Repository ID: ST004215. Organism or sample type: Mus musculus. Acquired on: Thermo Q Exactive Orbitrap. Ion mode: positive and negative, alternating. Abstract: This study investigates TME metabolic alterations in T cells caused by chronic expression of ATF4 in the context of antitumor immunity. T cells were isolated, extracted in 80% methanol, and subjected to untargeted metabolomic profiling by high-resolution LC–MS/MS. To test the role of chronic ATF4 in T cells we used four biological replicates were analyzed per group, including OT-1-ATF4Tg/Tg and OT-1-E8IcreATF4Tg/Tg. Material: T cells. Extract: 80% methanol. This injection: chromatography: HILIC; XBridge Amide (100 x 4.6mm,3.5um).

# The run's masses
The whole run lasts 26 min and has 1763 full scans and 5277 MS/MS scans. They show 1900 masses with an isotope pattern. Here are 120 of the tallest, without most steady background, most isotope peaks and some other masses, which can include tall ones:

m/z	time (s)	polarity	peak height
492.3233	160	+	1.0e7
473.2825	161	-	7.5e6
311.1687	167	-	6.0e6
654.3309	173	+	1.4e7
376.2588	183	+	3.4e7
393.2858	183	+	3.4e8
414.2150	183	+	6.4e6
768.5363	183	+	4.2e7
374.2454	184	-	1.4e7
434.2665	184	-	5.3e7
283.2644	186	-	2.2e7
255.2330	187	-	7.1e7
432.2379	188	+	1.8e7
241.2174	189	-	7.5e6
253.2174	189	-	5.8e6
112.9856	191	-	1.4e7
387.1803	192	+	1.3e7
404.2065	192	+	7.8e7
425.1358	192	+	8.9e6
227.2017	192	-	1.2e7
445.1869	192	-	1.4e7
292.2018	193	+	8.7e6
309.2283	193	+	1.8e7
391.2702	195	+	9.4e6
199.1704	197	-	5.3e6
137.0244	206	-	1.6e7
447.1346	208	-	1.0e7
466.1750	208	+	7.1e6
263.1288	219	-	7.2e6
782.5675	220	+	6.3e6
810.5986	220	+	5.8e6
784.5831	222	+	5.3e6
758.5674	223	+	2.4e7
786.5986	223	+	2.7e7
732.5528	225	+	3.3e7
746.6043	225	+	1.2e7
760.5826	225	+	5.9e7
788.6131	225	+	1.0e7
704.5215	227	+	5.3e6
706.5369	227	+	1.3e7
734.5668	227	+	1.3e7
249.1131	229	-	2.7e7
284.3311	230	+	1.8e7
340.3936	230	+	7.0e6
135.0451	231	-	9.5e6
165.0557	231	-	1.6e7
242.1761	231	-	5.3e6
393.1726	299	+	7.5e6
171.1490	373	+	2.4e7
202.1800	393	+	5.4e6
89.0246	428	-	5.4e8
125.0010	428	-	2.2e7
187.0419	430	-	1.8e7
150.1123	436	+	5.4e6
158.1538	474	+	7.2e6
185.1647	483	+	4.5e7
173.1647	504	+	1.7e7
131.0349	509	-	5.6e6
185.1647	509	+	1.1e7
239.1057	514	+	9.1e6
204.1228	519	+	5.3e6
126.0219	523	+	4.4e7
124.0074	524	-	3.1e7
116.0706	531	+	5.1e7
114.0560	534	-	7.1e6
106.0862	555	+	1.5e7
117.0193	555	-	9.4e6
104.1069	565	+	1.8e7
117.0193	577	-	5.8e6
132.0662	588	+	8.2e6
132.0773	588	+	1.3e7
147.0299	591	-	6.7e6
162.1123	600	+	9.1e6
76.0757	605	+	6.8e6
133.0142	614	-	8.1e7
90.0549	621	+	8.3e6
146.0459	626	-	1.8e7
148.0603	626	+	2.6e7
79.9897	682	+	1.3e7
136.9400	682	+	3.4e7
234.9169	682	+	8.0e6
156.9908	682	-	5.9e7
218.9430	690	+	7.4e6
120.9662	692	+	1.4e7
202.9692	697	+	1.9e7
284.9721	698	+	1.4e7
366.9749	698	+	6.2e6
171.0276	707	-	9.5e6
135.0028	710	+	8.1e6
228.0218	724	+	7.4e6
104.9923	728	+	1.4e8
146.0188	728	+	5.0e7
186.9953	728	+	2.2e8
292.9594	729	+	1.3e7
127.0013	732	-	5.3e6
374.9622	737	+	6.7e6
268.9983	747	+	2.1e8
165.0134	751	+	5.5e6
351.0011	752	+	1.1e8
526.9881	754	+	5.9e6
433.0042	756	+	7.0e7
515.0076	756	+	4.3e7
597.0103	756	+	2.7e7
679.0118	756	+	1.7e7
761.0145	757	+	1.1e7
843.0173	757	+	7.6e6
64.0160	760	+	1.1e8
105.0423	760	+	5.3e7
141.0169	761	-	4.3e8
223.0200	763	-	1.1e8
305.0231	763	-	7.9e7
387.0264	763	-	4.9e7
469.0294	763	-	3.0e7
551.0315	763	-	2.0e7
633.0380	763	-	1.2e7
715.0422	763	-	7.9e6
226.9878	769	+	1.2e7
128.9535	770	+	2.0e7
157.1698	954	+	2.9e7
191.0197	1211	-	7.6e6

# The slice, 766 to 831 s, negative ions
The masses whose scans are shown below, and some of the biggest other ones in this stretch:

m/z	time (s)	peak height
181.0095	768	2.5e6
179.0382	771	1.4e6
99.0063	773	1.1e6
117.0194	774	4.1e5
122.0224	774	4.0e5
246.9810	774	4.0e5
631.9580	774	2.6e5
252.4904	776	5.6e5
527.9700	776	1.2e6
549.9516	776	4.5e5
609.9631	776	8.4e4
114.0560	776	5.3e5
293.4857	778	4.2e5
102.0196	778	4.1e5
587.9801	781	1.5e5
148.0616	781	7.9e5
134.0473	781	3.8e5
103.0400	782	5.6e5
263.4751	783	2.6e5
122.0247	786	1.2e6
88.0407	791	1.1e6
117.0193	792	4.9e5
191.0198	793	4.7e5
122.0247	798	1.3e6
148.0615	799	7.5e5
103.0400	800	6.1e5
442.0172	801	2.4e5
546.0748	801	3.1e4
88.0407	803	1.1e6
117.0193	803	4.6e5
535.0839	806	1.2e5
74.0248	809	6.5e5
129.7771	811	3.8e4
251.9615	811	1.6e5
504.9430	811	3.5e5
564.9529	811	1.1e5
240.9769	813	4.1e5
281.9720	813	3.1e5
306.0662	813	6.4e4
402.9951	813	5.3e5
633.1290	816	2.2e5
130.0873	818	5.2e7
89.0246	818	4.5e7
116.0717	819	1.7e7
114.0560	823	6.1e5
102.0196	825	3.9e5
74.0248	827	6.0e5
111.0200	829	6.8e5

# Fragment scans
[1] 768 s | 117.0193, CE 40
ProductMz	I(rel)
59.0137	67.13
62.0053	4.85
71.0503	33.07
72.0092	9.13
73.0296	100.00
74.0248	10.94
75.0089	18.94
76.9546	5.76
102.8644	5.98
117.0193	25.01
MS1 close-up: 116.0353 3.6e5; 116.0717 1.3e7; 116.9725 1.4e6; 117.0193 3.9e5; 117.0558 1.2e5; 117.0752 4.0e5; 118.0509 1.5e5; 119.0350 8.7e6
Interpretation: Composition C4H5O4-; not identified further. (p = 1.00).
Fragment ions: 59.0137 = C2H3O2- | 73.0296 = C3H5O2- | 75.0089 = C2H3O3- | 117.0193 = C4H5O4- precursor

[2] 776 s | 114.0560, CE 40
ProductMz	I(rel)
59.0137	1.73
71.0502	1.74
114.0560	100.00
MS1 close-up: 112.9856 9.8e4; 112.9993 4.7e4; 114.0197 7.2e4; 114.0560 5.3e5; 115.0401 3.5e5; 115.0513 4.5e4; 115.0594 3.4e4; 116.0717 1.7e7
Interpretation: C5H8NO2-; most likely C5H9NO2 as [M-H]-. No structure assigned. (p = 0.90).
Fragment ions: 59.0137 = C2H3O2- | 71.0502 = C4H7O- | 114.0560 = C5H8NO2- precursor

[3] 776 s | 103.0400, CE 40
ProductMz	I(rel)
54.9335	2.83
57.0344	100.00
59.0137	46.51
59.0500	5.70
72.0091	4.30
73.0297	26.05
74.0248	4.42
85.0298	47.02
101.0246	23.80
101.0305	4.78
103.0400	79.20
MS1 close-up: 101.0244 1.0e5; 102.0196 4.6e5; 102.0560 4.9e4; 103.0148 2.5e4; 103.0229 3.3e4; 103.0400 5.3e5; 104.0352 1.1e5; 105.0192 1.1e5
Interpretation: Composition C4H7O3-; not identified further. (p = 1.00).
Fragment ions: 57.0344 = C3H5O- | 59.0137 = C2H3O2- | 59.0500 = C3H7O- | 73.0297 = C3H5O2- | 85.0298 = C4H5O2- | 103.0400 = C4H7O3- precursor

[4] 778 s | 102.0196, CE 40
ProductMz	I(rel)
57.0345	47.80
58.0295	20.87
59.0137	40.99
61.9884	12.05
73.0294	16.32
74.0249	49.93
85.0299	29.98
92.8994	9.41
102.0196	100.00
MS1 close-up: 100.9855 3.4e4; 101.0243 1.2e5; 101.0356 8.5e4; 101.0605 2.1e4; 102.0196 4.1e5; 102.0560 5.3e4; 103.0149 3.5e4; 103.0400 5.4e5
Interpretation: Composition C3H4NO3-; not identified further. (p = 1.00).
Fragment ions: 58.0295 = C2H4NO- | 59.0137 = C2H3O2- | 74.0249 = C2H4NO2- | 102.0196 = C3H4NO3- precursor

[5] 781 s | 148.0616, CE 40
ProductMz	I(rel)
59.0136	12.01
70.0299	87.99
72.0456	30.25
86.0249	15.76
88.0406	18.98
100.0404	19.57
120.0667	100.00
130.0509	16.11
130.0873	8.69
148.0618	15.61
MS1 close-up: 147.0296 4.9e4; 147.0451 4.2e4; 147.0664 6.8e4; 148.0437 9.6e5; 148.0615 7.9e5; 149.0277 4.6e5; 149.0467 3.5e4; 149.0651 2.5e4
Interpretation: Composition C5H10NO4-; not identified further. (p = 1.00).
Fragment ions: 59.0136 = C2H3O2- | 70.0299 = C3H4NO- | 72.0456 = C3H6NO- | 86.0249 = C3H4NO2- | 88.0406 = C3H6NO2- | 100.0404 = C4H6NO2- | 120.0667 = C4H10NO3- | 130.0509 = C5H8NO3- | 148.0618 = C5H10NO4- precursor

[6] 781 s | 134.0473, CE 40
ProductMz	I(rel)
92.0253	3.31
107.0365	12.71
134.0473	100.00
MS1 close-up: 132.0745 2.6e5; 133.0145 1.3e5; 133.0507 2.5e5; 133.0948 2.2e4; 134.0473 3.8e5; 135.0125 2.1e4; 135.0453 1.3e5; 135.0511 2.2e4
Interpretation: Composition C5H4N5-; not identified further. (p = 1.00).
Fragment ions: 92.0253 = C4H2N3- | 107.0365 = C4H3N4- | 134.0473 = C5H4N5- precursor

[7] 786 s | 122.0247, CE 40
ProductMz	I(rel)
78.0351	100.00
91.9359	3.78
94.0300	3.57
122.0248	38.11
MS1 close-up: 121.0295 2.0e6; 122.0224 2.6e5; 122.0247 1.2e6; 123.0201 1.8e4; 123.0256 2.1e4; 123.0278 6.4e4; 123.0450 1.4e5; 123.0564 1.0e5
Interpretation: C6H4NO2-; most likely C6H5NO2 as [M-H]-. No structure assigned. (p = 0.97).
Fragment ions: 78.0351 = C5H4N- | 122.0248 = C6H4NO2- precursor

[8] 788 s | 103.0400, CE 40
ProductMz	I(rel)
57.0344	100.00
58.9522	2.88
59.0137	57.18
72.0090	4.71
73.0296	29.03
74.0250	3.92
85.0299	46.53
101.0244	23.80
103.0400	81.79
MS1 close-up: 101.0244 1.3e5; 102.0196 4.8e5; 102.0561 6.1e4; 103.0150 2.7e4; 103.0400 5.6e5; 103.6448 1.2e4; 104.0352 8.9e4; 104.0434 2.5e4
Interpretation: Composition C4H7O3-; not identified further. (p = 1.00).
Fragment ions: 57.0344 = C3H5O- | 59.0137 = C2H3O2- | 73.0296 = C3H5O2- | 85.0299 = C4H5O2- | 103.0400 = C4H7O3- precursor

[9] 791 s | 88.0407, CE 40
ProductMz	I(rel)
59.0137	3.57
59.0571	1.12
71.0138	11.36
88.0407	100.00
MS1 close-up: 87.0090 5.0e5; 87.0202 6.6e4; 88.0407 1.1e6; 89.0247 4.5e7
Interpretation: Composition C3H6NO2-; not identified further. (p = 0.92).
Fragment ions: 59.0137 = C2H3O2- | 71.0138 = C3H3O2- | 88.0407 = C3H6NO2- precursor

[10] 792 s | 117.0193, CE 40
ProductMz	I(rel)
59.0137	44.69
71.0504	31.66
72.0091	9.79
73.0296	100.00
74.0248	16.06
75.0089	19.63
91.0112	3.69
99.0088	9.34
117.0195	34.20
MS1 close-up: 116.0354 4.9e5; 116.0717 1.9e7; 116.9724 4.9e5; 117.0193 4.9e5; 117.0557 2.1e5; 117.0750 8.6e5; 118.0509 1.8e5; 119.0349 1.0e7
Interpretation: Composition C4H5O4-; not identified further. (p = 1.00).
Fragment ions: 59.0137 = C2H3O2- | 73.0296 = C3H5O2- | 75.0089 = C2H3O3- | 99.0088 = C4H3O3- | 117.0195 = C4H5O4- precursor

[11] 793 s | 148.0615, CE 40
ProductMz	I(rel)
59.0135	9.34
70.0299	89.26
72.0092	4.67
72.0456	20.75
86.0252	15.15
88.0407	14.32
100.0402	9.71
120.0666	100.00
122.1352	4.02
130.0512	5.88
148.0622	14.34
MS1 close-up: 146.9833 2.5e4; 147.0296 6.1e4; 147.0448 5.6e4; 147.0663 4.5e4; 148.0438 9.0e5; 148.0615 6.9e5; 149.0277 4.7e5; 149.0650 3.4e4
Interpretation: Composition C5H10NO4-; not identified further. (p = 1.00).
Fragment ions: 59.0135 = C2H3O2- | 70.0299 = C3H4NO- | 72.0092 = C2H2NO2- | 72.0456 = C3H6NO- | 86.0252 = C3H4NO2- | 88.0407 = C3H6NO2- | 100.0402 = C4H6NO2- | 120.0666 = C4H10NO3- | 130.0512 = C5H8NO3- | 148.0622 = C5H10NO4- precursor

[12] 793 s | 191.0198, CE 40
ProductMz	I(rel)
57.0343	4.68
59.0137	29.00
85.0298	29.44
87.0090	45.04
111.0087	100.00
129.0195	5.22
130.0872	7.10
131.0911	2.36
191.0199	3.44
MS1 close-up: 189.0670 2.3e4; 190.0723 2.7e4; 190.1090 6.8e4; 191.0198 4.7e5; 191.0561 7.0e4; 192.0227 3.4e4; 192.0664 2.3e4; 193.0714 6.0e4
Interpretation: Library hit: Citric acid; C6H8O7; [M-H]-; O=C(O)CC(O)(CC(=O)O)C(=O)O. Belongs to Carboxylic acids and derivatives.
Fragment ions: 57.0343 = C3H5O- | 59.0137 = C2H3O2- acetate or sugar cross-ring ion | 85.0298 = C4H5O2- | 87.0090 = C3H3O3- | 111.0087 = C5H3O3- | 129.0195 = C5H5O4- | 191.0199 = C6H7O7- precursor

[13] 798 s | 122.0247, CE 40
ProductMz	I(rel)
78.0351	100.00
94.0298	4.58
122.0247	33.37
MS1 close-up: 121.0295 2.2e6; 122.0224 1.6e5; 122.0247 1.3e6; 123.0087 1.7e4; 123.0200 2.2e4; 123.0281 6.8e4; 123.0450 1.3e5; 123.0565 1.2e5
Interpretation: C6H4NO2-; most likely C6H5NO2 as [M-H]-. No structure assigned. (p = 0.99). Class: Pyridines and derivatives.
Structure candidates for C6H5NO2 [M-H]-, most likely first: nicotinic acid, O=C(O)c1cccnc1 18% | Isonicotinic acid, O=C(O)c1ccncc1 10% | none of these 72%
Fragment ions: 78.0351 = C5H4N- | 94.0298 = C5H4NO- | 122.0247 = C6H4NO2- precursor

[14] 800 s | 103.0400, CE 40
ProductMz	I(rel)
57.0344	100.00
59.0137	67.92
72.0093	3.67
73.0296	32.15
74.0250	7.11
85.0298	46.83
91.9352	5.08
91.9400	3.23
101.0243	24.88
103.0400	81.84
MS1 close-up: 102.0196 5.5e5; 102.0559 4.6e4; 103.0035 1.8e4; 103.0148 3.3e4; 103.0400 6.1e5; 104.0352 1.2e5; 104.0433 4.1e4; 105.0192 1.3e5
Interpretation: Composition C4H7O3-; not identified further. (p = 1.00).
Fragment ions: 57.0344 = C3H5O- | 59.0137 = C2H3O2- | 73.0296 = C3H5O2- | 85.0298 = C4H5O2- | 103.0400 = C4H7O3- precursor

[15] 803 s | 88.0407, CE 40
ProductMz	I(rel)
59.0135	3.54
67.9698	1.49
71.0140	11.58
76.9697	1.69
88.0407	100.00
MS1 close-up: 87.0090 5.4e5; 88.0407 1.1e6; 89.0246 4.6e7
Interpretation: Composition C3H6NO2-; not identified further. (p = 0.95).
Fragment ions: 59.0135 = C2H3O2- | 71.0140 = C3H3O2- | 88.0407 = C3H6NO2- precursor

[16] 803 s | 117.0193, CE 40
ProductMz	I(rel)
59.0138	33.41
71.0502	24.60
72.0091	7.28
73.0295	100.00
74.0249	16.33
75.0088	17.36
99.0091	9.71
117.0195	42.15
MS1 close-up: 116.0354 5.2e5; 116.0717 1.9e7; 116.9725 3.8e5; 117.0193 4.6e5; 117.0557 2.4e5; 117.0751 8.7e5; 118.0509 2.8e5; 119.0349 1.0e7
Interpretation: Composition C4H5O4-; not identified further. (p = 1.00).
Fragment ions: 59.0138 = C2H3O2- | 73.0295 = C3H5O2- | 75.0088 = C2H3O3- | 99.0091 = C4H3O3- | 117.0195 = C4H5O4- precursor

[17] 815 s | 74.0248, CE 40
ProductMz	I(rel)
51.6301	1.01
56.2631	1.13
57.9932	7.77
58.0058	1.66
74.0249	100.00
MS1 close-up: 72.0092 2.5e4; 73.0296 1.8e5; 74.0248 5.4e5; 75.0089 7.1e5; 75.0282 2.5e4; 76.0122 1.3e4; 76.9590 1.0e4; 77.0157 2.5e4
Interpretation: Tentatively Acetohydroxamic acid, CC(=O)NO or a related isomer (C2H5NO2, [M-H]-). (p = 0.51). Class: Carboxylic acids and derivatives.
Structure candidates for C2H5NO2 [M-H]-, most likely first: Acetohydroxamic acid, CC(=O)NO 24% | none of these 76%
Fragment ions: 57.9932 = CNO2- | 74.0249 = C2H4NO2- precursor

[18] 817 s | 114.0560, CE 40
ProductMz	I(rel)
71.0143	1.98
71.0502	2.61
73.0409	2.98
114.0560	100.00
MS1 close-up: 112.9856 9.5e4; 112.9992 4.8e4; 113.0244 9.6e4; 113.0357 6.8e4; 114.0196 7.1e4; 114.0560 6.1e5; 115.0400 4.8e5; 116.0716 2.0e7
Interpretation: C5H8NO2-; most likely C5H9NO2 as [M-H]-. No structure assigned. This scan alone may not settle the call. (p = 0.83).
Fragment ions: 71.0143 = C3H3O2- | 71.0502 = C4H7O- | 114.0560 = C5H8NO2- precursor

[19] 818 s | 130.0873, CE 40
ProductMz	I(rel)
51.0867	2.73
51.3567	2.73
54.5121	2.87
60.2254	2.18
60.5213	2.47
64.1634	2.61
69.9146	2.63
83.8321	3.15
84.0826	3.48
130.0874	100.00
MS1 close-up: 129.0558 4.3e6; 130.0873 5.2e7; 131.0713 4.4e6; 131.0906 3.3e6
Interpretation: Composition C6H12NO2-; not identified further. This scan alone may not settle the call.

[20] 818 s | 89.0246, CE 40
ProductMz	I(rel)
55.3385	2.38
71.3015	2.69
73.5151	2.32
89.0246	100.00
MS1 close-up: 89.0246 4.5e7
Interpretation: Composition C3H5O3-; not identified further. Possibly formed in the source.

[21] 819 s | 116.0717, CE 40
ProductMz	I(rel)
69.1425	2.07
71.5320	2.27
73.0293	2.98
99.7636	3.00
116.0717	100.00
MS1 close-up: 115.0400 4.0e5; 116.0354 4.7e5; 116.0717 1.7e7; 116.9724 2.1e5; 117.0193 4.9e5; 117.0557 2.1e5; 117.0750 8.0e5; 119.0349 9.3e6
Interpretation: Composition C5H10NO2-; not identified further. This scan alone may not settle the call.

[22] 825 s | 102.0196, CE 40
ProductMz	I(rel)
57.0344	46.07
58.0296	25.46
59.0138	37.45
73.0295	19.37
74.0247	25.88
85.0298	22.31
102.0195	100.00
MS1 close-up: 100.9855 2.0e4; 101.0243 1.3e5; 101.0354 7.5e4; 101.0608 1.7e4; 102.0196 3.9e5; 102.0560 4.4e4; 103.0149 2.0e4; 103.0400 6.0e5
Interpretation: Composition C3H4NO3-; not identified further. (p = 1.00). Class: Carboxylic acids and derivatives.
Fragment ions: 58.0296 = C2H4NO- | 59.0138 = C2H3O2- | 74.0247 = C2H4NO2- | 102.0195 = C3H4NO3- precursor

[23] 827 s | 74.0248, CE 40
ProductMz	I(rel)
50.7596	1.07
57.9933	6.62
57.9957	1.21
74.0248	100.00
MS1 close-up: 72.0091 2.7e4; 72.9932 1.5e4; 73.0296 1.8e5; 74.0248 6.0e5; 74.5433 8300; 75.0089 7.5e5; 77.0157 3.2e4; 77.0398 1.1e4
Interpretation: Composition C2H4NO2-; not identified further. (p = 0.95).
Fragment ions: 57.9933 = CNO2- | 74.0248 = C2H4NO2- precursor

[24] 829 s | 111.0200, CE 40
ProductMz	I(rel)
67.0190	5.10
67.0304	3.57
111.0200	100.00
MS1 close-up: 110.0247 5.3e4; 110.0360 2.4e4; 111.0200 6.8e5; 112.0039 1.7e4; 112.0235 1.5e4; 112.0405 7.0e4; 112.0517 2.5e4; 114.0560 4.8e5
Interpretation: Composition C4H3N2O2-; not identified further.

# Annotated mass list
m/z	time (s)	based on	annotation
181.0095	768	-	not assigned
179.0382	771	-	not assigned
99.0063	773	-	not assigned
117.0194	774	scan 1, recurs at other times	C4H5O4- (perhaps background, or a peak's tail)
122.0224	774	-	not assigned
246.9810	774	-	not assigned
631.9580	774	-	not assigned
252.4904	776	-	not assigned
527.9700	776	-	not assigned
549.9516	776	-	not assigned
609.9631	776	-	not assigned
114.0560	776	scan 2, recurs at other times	probably C5H9NO2 [M-H]- (perhaps background, or a peak's tail)
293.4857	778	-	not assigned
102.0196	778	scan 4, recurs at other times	C3H4NO3- (perhaps background, or a peak's tail)
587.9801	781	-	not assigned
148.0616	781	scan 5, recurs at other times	C5H10NO4- (perhaps background, or a peak's tail)
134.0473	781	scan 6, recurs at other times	C5H4N5- (perhaps background, or a peak's tail)
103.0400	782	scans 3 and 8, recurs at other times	C4H7O3- (perhaps background, or a peak's tail)
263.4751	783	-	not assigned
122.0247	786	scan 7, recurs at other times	probably C6H5NO2 [M-H]- (perhaps background, or a peak's tail)
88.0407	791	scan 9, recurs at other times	C3H6NO2- (perhaps background, or a peak's tail)
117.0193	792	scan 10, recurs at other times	C4H5O4- (perhaps background, or a peak's tail)
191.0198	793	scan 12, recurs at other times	putatively Citric acid, C6H8O7 [M-H]- (perhaps background, or a peak's tail)
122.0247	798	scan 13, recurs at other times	probably C6H5NO2 [M-H]- (perhaps background, or a peak's tail)
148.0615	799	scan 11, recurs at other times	C5H10NO4- (perhaps background, or a peak's tail)
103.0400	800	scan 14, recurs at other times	C4H7O3- (perhaps background, or a peak's tail)
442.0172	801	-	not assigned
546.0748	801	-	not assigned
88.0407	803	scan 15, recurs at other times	C3H6NO2- (perhaps background, or a peak's tail)
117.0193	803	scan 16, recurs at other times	C4H5O4- (perhaps background, or a peak's tail)
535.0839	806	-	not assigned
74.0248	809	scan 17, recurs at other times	tentatively Acetohydroxamic acid or an isomer, C2H5NO2 [M-H]- (perhaps background, or a peak's tail)
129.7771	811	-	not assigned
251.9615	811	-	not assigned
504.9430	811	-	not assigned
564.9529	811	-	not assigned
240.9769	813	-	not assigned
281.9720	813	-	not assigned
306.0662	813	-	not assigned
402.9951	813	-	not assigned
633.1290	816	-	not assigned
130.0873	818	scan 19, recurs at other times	probably C6H12NO2- (perhaps background, or a peak's tail)
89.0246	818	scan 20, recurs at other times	probably C3H5O3- (perhaps background, or a peak's tail)
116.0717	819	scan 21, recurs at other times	probably C5H10NO2- (perhaps background, or a peak's tail)
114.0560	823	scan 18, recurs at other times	probably C5H9NO2 [M-H]- (perhaps background, or a peak's tail)
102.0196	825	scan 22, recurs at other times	C3H4NO3- (perhaps background, or a peak's tail)
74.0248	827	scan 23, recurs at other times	C2H4NO2- (perhaps background, or a peak's tail)
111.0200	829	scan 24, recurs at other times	probably C4H3N2O2- (perhaps background, or a peak's tail)